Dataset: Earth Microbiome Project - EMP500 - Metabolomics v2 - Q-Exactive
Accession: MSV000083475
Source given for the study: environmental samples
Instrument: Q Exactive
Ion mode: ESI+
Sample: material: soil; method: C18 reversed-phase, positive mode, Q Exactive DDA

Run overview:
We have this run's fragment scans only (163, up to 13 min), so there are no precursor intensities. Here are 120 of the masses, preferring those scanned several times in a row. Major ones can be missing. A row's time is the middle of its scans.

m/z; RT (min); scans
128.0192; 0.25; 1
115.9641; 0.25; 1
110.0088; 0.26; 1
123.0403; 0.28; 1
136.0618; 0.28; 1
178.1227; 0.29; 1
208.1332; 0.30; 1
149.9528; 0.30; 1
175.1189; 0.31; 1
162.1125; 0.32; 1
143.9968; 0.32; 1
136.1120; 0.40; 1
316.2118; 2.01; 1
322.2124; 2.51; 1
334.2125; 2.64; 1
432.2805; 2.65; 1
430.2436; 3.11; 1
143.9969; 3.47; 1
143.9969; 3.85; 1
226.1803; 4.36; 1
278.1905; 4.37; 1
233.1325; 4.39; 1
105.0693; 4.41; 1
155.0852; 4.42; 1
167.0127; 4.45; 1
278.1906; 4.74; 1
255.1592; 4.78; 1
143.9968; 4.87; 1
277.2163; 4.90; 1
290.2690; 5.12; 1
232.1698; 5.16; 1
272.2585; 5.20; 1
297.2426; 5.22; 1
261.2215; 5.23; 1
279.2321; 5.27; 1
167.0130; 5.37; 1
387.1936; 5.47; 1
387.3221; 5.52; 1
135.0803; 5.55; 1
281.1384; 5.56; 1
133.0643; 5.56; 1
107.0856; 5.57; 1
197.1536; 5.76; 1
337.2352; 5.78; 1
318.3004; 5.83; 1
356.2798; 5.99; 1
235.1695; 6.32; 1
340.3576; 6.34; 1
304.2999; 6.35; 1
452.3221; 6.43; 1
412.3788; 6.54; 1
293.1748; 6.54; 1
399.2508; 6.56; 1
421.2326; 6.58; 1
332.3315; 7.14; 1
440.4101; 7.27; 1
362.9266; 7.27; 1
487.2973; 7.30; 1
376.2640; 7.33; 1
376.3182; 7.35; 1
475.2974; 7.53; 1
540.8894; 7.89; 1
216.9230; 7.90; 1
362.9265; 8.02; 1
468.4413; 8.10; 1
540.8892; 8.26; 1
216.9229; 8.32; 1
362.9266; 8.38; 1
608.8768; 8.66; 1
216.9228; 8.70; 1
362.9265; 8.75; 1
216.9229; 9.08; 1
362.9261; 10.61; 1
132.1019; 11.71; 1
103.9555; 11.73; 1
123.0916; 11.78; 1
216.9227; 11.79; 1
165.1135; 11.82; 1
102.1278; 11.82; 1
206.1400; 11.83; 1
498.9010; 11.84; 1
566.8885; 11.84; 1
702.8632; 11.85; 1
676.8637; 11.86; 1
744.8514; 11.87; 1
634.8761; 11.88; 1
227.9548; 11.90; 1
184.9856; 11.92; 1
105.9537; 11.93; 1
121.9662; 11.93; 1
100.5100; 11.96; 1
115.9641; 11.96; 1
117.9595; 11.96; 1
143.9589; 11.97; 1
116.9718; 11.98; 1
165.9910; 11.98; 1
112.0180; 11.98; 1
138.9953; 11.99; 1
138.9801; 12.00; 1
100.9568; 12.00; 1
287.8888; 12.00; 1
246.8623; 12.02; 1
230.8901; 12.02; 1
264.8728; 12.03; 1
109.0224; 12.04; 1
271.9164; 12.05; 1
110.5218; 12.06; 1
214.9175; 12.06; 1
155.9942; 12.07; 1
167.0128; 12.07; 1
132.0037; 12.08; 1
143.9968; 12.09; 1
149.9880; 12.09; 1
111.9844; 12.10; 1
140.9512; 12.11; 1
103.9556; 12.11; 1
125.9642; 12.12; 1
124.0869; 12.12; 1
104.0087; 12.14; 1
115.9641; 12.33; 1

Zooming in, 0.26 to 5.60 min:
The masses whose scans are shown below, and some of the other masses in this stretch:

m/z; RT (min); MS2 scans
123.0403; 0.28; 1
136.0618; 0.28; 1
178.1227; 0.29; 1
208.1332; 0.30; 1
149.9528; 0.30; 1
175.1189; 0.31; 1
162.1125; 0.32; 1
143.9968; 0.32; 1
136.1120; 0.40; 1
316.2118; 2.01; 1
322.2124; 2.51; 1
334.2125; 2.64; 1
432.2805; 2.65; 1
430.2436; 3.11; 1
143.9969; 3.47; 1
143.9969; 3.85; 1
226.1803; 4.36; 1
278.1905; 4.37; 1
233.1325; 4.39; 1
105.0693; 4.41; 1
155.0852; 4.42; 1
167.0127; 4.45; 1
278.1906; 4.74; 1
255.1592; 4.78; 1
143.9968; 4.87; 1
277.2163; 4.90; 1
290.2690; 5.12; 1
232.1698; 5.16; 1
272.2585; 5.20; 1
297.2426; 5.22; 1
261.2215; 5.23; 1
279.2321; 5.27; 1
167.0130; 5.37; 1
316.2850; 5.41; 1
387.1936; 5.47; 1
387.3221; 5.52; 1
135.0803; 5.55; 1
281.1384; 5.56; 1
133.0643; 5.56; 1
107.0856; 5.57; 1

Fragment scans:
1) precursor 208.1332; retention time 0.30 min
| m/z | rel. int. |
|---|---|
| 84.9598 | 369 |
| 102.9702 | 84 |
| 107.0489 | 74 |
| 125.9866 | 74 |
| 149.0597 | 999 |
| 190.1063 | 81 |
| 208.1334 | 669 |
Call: Composition C12H18NO2+; not identified further. Confidence 1.00.
Peaks: 107.0489 C7H7O+ | 149.0597 C9H9O2+ loss of C3H9N | 208.1334 C12H18NO2+ precursor

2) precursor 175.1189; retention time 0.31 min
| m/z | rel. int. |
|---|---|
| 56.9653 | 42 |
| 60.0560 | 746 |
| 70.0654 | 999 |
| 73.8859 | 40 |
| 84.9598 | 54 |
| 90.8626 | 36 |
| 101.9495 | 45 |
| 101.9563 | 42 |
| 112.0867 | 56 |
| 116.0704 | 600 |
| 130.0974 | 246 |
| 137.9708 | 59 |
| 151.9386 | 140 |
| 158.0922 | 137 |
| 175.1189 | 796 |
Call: C6H14N4O2, seen as [M+H]+. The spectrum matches Arginine, NC(N)=NCCCC(N)C(=O)O (MSI level 2).
Peaks: 70.0654 C4H8N+ | 116.0704 C5H10NO2+ loss of CH5N3 | 130.0974 C5H12N3O+ loss of CH3NO | 158.0922 C6H12N3O2+ loss of NH3 | 175.1189 C6H15N4O2+ precursor

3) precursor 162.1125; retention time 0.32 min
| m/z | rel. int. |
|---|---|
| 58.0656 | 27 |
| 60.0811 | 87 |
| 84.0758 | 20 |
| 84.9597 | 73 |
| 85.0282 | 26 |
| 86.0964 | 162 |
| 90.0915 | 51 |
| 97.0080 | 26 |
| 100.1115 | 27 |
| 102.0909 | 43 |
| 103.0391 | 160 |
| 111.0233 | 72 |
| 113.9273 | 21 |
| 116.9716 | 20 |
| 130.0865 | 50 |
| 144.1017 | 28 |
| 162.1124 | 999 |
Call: Composition C7H16NO3+; not identified further. Confidence 1.00.
Peaks: 58.0656 C3H8N+ | 60.0811 C3H10N+ | 85.0282 C4H5O2+ | 86.0964 C5H12N+ loss of C2H4O3 | 90.0915 C4H12NO+ loss of C3H4O2 | 100.1115 C6H14N+ loss of CH2O3 | 102.0909 C5H12NO+ loss of C2H4O2 | 103.0391 C4H7O3+ loss of C3H9N | 130.0865 C6H12NO2+ loss of CH4O | 144.1017 C7H14NO2+ loss of H2O | 162.1124 C7H16NO3+ precursor

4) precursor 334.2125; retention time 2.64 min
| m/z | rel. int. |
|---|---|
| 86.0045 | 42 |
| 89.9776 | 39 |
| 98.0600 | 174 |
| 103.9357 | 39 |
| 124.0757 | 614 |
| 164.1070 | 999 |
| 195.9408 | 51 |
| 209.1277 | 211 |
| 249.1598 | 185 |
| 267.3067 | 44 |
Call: Likely formula C18H27N3O3 ([M+H]+, ion C18H28N3O3+). Confidence 0.91.
Possible structures for C18H27N3O3 [M+H]+ (probability): O=C1CCCN1C=CCC(CCN1CCCC1=O)N1CCCC1=O (in silico) 7% | O=C1CCCN1C1CC(N2CCCC2=O)CC(N2CCCC2=O)C1 (in silico) 3% | other 90%
Peaks: 98.0600 C5H8NO+ | 124.0757 C7H10NO+ | 164.1070 C10H14NO+ | 209.1277 C11H17N2O2+ | 249.1598 C14H21N2O2+ loss of C4H7NO

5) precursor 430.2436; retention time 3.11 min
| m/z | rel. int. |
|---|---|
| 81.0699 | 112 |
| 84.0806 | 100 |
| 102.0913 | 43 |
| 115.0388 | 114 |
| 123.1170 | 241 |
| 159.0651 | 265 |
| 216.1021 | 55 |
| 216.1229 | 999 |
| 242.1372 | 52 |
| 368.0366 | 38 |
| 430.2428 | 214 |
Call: Composition C21H36NO8+; not identified further. Confidence 0.99. Likely class: Carboxylic acids and derivatives.
Peaks: 81.0699 C6H9+ | 84.0806 C5H10N+ | 102.0913 C5H12NO+ | 115.0388 C5H7O3+ | 123.1170 C9H15+ | 159.0651 C7H11O4+ | 216.1021 C13H14NO2+ | 216.1229 C10H18NO4+ | 430.2428 C21H36NO8+ precursor

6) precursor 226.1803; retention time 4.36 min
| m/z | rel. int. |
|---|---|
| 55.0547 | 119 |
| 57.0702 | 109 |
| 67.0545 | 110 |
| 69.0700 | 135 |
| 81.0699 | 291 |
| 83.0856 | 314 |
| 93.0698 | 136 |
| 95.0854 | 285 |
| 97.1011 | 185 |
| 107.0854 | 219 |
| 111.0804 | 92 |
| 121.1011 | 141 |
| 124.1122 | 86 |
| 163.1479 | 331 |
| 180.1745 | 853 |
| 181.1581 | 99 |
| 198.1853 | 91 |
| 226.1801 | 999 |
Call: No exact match. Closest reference: FA 13:1;O2 ([M+H-H2O]+ 227.1642), shifted by -0.9840 (+HN -O). (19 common, 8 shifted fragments) That gives C13H24NO2+. Likely change: O replaced by NH (such as acid to amide). The formula is firmer than the structure.
Peaks: 55.0547 C4H7+ | 57.0702 C4H9+ | 67.0545 C5H7+ | 69.0700 C5H9+ | 81.0699 C6H9+ | 83.0856 C6H11+ | 93.0698 C7H9+ | 95.0854 C7H11+ | 97.1011 C7H13+ | 107.0854 C8H11+ | 111.0804 C7H11O+ | 121.1011 C9H13+ | 124.1122 C8H14N+ | 163.1479 C12H19+ loss of CH5NO2 | 180.1745 C12H22N+ loss of CH2O2 | 181.1581 C12H21O+ loss of CH3NO | 226.1801 C13H24NO2+ precursor

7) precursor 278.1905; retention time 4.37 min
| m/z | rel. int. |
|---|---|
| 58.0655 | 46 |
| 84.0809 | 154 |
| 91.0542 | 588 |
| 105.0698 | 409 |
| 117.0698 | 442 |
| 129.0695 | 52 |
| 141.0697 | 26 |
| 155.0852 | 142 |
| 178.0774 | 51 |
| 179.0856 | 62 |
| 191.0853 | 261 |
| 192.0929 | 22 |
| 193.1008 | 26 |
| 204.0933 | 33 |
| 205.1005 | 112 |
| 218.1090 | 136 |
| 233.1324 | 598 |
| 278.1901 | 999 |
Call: C20H23N, seen as [M+H]+. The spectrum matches Amitriptyline, CN(C)CCC=C1c2ccccc2CCc2ccccc21 (MSI level 2). No standard was run, so an isomer is possible.
Peaks: 58.0655 C3H8N+ dimethyliminium | 84.0809 C5H10N+ | 91.0542 C7H7+ benzyl/tropylium | 105.0698 C8H9+ | 117.0698 C9H9+ | 129.0695 C10H9+ | 141.0697 C11H9+ | 155.0852 C12H11+ | 179.0856 C14H11+ loss of C6H13N | 191.0853 C15H11+ loss of C5H13N | 193.1008 C15H13+ loss of C5H11N | 205.1005 C16H13+ loss of C4H11N | 218.1090 C17H14+• | 233.1324 C18H17+ loss of C2H7N | 278.1901 C20H24N+ precursor

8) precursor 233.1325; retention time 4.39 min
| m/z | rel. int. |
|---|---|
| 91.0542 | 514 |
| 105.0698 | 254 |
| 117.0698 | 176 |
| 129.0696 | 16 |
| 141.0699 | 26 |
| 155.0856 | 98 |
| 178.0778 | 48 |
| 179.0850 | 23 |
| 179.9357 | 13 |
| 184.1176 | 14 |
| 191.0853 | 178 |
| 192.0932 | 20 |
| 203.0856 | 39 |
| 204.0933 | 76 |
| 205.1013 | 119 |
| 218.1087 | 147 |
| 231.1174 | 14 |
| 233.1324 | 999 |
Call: Composition C18H17+; not identified further. Confidence 1.00.
Peaks: 91.0542 C7H7+ | 105.0698 C8H9+ | 117.0698 C9H9+ | 141.0699 C11H9+ loss of C7H8 | 155.0856 C12H11+ loss of C6H6 | 179.0850 C14H11+ loss of C4H6 | 191.0853 C15H11+ loss of C3H6 | 203.0856 C16H11+ loss of C2H6 | 204.0933 C16H12+• | 205.1013 C16H13+ loss of C2H4 | 218.1087 C17H14+• | 233.1324 C18H17+ precursor

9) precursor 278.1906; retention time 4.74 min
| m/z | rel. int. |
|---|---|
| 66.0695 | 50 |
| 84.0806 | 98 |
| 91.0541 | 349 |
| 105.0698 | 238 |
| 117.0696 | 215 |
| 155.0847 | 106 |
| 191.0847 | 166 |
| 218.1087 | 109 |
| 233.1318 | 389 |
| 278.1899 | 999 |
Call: Composition C20H24N+; not identified further. Confidence 1.00.
Peaks: 84.0806 C5H10N+ | 91.0541 C7H7+ | 105.0698 C8H9+ | 117.0696 C9H9+ | 155.0847 C12H11+ | 191.0847 C15H11+ loss of C5H13N | 218.1087 C17H14+• | 233.1318 C18H17+ loss of C2H7N | 278.1899 C20H24N+ precursor

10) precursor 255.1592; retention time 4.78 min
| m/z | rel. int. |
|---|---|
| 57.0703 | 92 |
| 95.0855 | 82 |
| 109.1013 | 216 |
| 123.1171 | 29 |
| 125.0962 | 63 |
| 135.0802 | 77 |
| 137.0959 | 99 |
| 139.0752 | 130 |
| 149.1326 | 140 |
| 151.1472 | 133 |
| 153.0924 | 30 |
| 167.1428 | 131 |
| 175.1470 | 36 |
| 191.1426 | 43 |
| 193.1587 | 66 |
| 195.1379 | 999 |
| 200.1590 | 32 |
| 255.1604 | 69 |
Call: Likely formula C14H22O4 ([M+H]+, ion C14H23O4+). Confidence 0.91.
Peaks: 57.0703 C4H9+ | 95.0855 C7H11+ | 109.1013 C8H13+ | 125.0962 C8H13O+ | 135.0802 C9H11O+ | 137.0959 C9H13O+ | 139.0752 C8H11O2+ | 149.1326 C11H17+ | 151.1472 C11H19+ | 167.1428 C11H19O+ loss of C3H4O3 | 191.1426 C13H19O+ loss of CH2O2 + H2O | 193.1587 C13H21O+ loss of CH2O3 | 195.1379 C12H19O2+ loss of C2H4O2 | 255.1604 C14H23O4+ precursor

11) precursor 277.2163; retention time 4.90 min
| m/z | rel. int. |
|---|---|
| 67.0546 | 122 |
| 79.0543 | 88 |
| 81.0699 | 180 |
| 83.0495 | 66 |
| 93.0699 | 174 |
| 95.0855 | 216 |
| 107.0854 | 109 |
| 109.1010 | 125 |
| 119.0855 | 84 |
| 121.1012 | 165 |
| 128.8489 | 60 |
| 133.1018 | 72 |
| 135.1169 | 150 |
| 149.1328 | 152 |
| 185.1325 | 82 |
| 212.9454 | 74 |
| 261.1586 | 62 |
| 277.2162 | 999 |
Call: Composition C18H29O2+; not identified further. Confidence 1.00.
Peaks: 67.0546 C5H7+ | 79.0543 C6H7+ | 81.0699 C6H9+ | 83.0495 C5H7O+ | 93.0699 C7H9+ | 95.0855 C7H11+ | 107.0854 C8H11+ | 109.1010 C8H13+ | 119.0855 C9H11+ | 121.1012 C9H13+ | 133.1018 C10H13+ | 135.1169 C10H15+ | 149.1328 C11H17+ | 277.2162 C18H29O2+ precursor

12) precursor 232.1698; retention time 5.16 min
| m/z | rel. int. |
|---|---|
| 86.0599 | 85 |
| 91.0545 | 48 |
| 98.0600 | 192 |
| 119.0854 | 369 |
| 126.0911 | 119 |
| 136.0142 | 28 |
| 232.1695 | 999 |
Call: Likely formula C15H21NO ([M+H]+, ion C15H22NO+). Confidence 0.97.
Peaks: 86.0599 C4H8NO+ | 91.0545 C7H7+ | 98.0600 C5H8NO+ | 119.0854 C9H11+ | 126.0911 C7H12NO+ | 232.1695 C15H22NO+ precursor

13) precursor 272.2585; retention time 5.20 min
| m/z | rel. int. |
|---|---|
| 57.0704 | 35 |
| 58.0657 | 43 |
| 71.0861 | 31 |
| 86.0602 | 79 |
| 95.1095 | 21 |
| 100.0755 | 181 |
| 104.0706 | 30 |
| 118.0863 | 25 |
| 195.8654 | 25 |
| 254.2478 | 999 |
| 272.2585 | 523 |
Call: Likely formula C16H33NO2 ([M+H]+, ion C16H34NO2+). Confidence 0.80.
Possible structures for C16H33NO2 [M+H]+ (probability): CCCCCCCCCCCCN1CCOC(O)C1 (in silico) 11% | other 89%
Peaks: 58.0657 C3H8N+ | 86.0602 C4H8NO+ | 100.0755 C5H10NO+ | 254.2478 C16H32NO+ loss of H2O | 272.2585 C16H34NO2+ precursor

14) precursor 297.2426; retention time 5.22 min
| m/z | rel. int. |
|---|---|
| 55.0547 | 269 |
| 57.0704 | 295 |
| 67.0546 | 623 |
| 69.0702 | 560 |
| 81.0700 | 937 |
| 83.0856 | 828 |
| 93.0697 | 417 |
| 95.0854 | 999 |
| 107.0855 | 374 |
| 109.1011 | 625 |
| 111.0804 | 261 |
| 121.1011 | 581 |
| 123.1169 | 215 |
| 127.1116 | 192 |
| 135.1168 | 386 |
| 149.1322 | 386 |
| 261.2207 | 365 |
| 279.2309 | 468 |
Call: Composition C18H33O3+; not identified further. Confidence 1.00.
Peaks: 55.0547 C4H7+ | 57.0704 C4H9+ | 67.0546 C5H7+ | 69.0702 C5H9+ | 81.0700 C6H9+ | 83.0856 C6H11+ | 93.0697 C7H9+ | 95.0854 C7H11+ | 107.0855 C8H11+ | 109.1011 C8H13+ | 111.0804 C7H11O+ | 121.1011 C9H13+ | 123.1169 C9H15+ | 127.1116 C8H15O+ | 135.1168 C10H15+ | 149.1322 C11H17+ | 261.2207 C18H29O+ loss of 2 H2O | 279.2309 C18H31O2+ loss of H2O

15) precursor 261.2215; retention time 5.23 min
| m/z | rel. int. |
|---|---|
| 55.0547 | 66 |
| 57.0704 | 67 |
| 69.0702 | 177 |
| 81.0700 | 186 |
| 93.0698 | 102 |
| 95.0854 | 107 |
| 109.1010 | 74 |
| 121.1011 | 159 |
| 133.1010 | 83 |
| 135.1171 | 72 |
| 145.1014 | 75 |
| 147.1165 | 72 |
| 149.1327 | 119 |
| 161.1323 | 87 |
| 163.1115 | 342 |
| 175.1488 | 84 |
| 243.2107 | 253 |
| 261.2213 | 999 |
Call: Composition C18H29O+; not identified further. Confidence 1.00.
Peaks: 55.0547 C4H7+ | 57.0704 C4H9+ | 69.0702 C5H9+ | 81.0700 C6H9+ | 93.0698 C7H9+ | 95.0854 C7H11+ | 109.1010 C8H13+ | 121.1011 C9H13+ | 133.1010 C10H13+ | 135.1171 C10H15+ | 145.1014 C11H13+ | 147.1165 C11H15+ | 149.1327 C11H17+ | 161.1323 C12H17+ | 163.1115 C11H15O+ loss of C7H14 | 175.1488 C13H19+ loss of C5H10O | 243.2107 C18H27+ loss of H2O | 261.2213 C18H29O+ precursor

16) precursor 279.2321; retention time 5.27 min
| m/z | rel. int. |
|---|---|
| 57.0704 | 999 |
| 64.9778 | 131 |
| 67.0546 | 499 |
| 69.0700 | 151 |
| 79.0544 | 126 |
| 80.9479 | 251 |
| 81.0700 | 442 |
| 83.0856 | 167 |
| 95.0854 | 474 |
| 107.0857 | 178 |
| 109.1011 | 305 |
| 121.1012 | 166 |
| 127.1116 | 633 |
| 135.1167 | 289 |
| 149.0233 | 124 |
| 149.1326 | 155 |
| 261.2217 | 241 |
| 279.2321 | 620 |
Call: Composition C18H31O2+; not identified further. Confidence 1.00.
Peaks: 57.0704 C4H9+ | 67.0546 C5H7+ | 69.0700 C5H9+ | 79.0544 C6H7+ | 81.0700 C6H9+ | 83.0856 C6H11+ | 95.0854 C7H11+ | 107.0857 C8H11+ | 109.1011 C8H13+ | 121.1012 C9H13+ | 127.1116 C8H15O+ | 135.1167 C10H15+ | 149.1326 C11H17+ | 261.2217 C18H29O+ loss of H2O | 279.2321 C18H31O2+ precursor

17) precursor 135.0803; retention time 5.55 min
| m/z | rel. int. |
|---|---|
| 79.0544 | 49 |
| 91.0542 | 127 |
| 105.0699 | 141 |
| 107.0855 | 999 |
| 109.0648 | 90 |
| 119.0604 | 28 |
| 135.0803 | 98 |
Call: Composition C9H11O+; not identified further. Confidence 1.00.
Peaks: 79.0544 C6H7+ loss of C3H4O | 91.0542 C7H7+ loss of C2H4O | 105.0699 C8H9+ loss of CH2O | 107.0855 C8H11+ loss of CO | 109.0648 C7H9O+ loss of C2H2 | 135.0803 C9H11O+ precursor

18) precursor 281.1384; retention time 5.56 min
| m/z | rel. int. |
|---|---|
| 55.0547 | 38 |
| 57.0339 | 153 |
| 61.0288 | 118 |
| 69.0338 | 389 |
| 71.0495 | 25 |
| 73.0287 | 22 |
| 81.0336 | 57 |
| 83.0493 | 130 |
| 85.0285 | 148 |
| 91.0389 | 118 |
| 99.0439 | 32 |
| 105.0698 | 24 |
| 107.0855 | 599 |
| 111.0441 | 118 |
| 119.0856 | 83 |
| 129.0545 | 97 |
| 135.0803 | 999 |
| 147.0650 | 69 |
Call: Composition C15H21O5+; not identified further. Confidence 1.00.
Possible structures for C15H22O6 [M+H-H2O]+ (probability): Cc1ccc(C2OC(CO)C(O)C(C(O)CO)O2)cc1C 27% | Cc1ccc(C2OCC(O)C(C(O)C(O)CO)O2)cc1C 9% | Cc1ccc(C2OCC(O)C(C(O)C(O)CO)O2)c(C)c1 7% | other 57%
Peaks: 57.0339 C3H5O+ | 61.0288 C2H5O2+ | 69.0338 C4H5O+ | 81.0336 C5H5O+ | 83.0493 C5H7O+ | 85.0285 C4H5O2+ | 91.0389 C3H7O3+ | 107.0855 C8H11+ | 111.0441 C6H7O2+ | 119.0856 C9H11+ | 129.0545 C6H9O3+ | 135.0803 C9H11O+ | 147.0650 C6H11O4+

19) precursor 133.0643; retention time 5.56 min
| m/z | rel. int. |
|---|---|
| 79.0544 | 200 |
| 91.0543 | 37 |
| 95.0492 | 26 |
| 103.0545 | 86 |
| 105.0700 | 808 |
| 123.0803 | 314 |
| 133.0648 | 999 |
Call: Composition C9H9O+; not identified further. Confidence 1.00. Likely class: Benzene and substituted derivatives.
Peaks: 79.0544 C6H7+ loss of C3H2O | 91.0543 C7H7+ loss of C2H2O | 103.0545 C8H7+ loss of CH2O | 105.0700 C8H9+ loss of CO | 133.0648 C9H9O+ precursor

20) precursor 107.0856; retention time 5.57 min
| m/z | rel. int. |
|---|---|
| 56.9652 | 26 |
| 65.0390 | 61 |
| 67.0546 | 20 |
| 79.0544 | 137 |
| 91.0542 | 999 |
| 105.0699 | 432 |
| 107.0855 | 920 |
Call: Composition C8H11+; not identified further. Confidence 1.00.
Peaks: 65.0390 C5H5+ loss of C3H6 | 79.0544 C6H7+ loss of C2H4 | 91.0542 C7H7+ loss of CH4 | 107.0855 C8H11+ precursor

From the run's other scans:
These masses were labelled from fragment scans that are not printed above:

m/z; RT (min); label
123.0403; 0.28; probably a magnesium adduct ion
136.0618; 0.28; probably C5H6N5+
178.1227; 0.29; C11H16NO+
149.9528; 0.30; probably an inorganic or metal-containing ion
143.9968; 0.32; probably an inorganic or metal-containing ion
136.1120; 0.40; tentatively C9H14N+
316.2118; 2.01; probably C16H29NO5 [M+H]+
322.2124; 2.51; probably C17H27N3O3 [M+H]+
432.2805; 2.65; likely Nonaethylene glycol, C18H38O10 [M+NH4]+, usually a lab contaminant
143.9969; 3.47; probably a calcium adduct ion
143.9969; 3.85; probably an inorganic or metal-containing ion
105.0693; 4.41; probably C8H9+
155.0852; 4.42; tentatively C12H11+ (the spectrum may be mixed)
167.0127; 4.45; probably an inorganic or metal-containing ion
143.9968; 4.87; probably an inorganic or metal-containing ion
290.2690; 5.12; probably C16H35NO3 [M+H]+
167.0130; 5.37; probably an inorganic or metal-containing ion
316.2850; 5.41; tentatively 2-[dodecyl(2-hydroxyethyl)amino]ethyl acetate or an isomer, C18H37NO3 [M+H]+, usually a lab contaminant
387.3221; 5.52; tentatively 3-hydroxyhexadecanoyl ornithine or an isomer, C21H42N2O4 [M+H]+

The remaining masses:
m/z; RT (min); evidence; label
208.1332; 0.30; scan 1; C12H18NO2+
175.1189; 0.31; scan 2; putatively Arginine, C6H14N4O2 [M+H]+
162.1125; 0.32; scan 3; C7H16NO3+
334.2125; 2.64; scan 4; probably C18H27N3O3 [M+H]+
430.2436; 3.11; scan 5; C21H36NO8+
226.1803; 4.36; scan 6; C13H24NO2+
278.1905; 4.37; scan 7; putatively Amitriptyline, C20H23N [M+H]+
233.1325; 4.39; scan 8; C18H17+
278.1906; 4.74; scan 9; C20H24N+
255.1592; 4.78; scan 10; probably C14H22O4 [M+H]+
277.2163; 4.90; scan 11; C18H29O2+
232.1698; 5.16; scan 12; probably C15H21NO [M+H]+
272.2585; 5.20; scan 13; probably C16H33NO2 [M+H]+
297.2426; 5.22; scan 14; C18H33O3+
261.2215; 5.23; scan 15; C18H29O+
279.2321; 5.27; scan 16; C18H31O2+
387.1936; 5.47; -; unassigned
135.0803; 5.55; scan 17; C9H11O+
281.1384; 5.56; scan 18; C15H21O5+
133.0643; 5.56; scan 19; C9H9O+
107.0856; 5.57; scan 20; C8H11+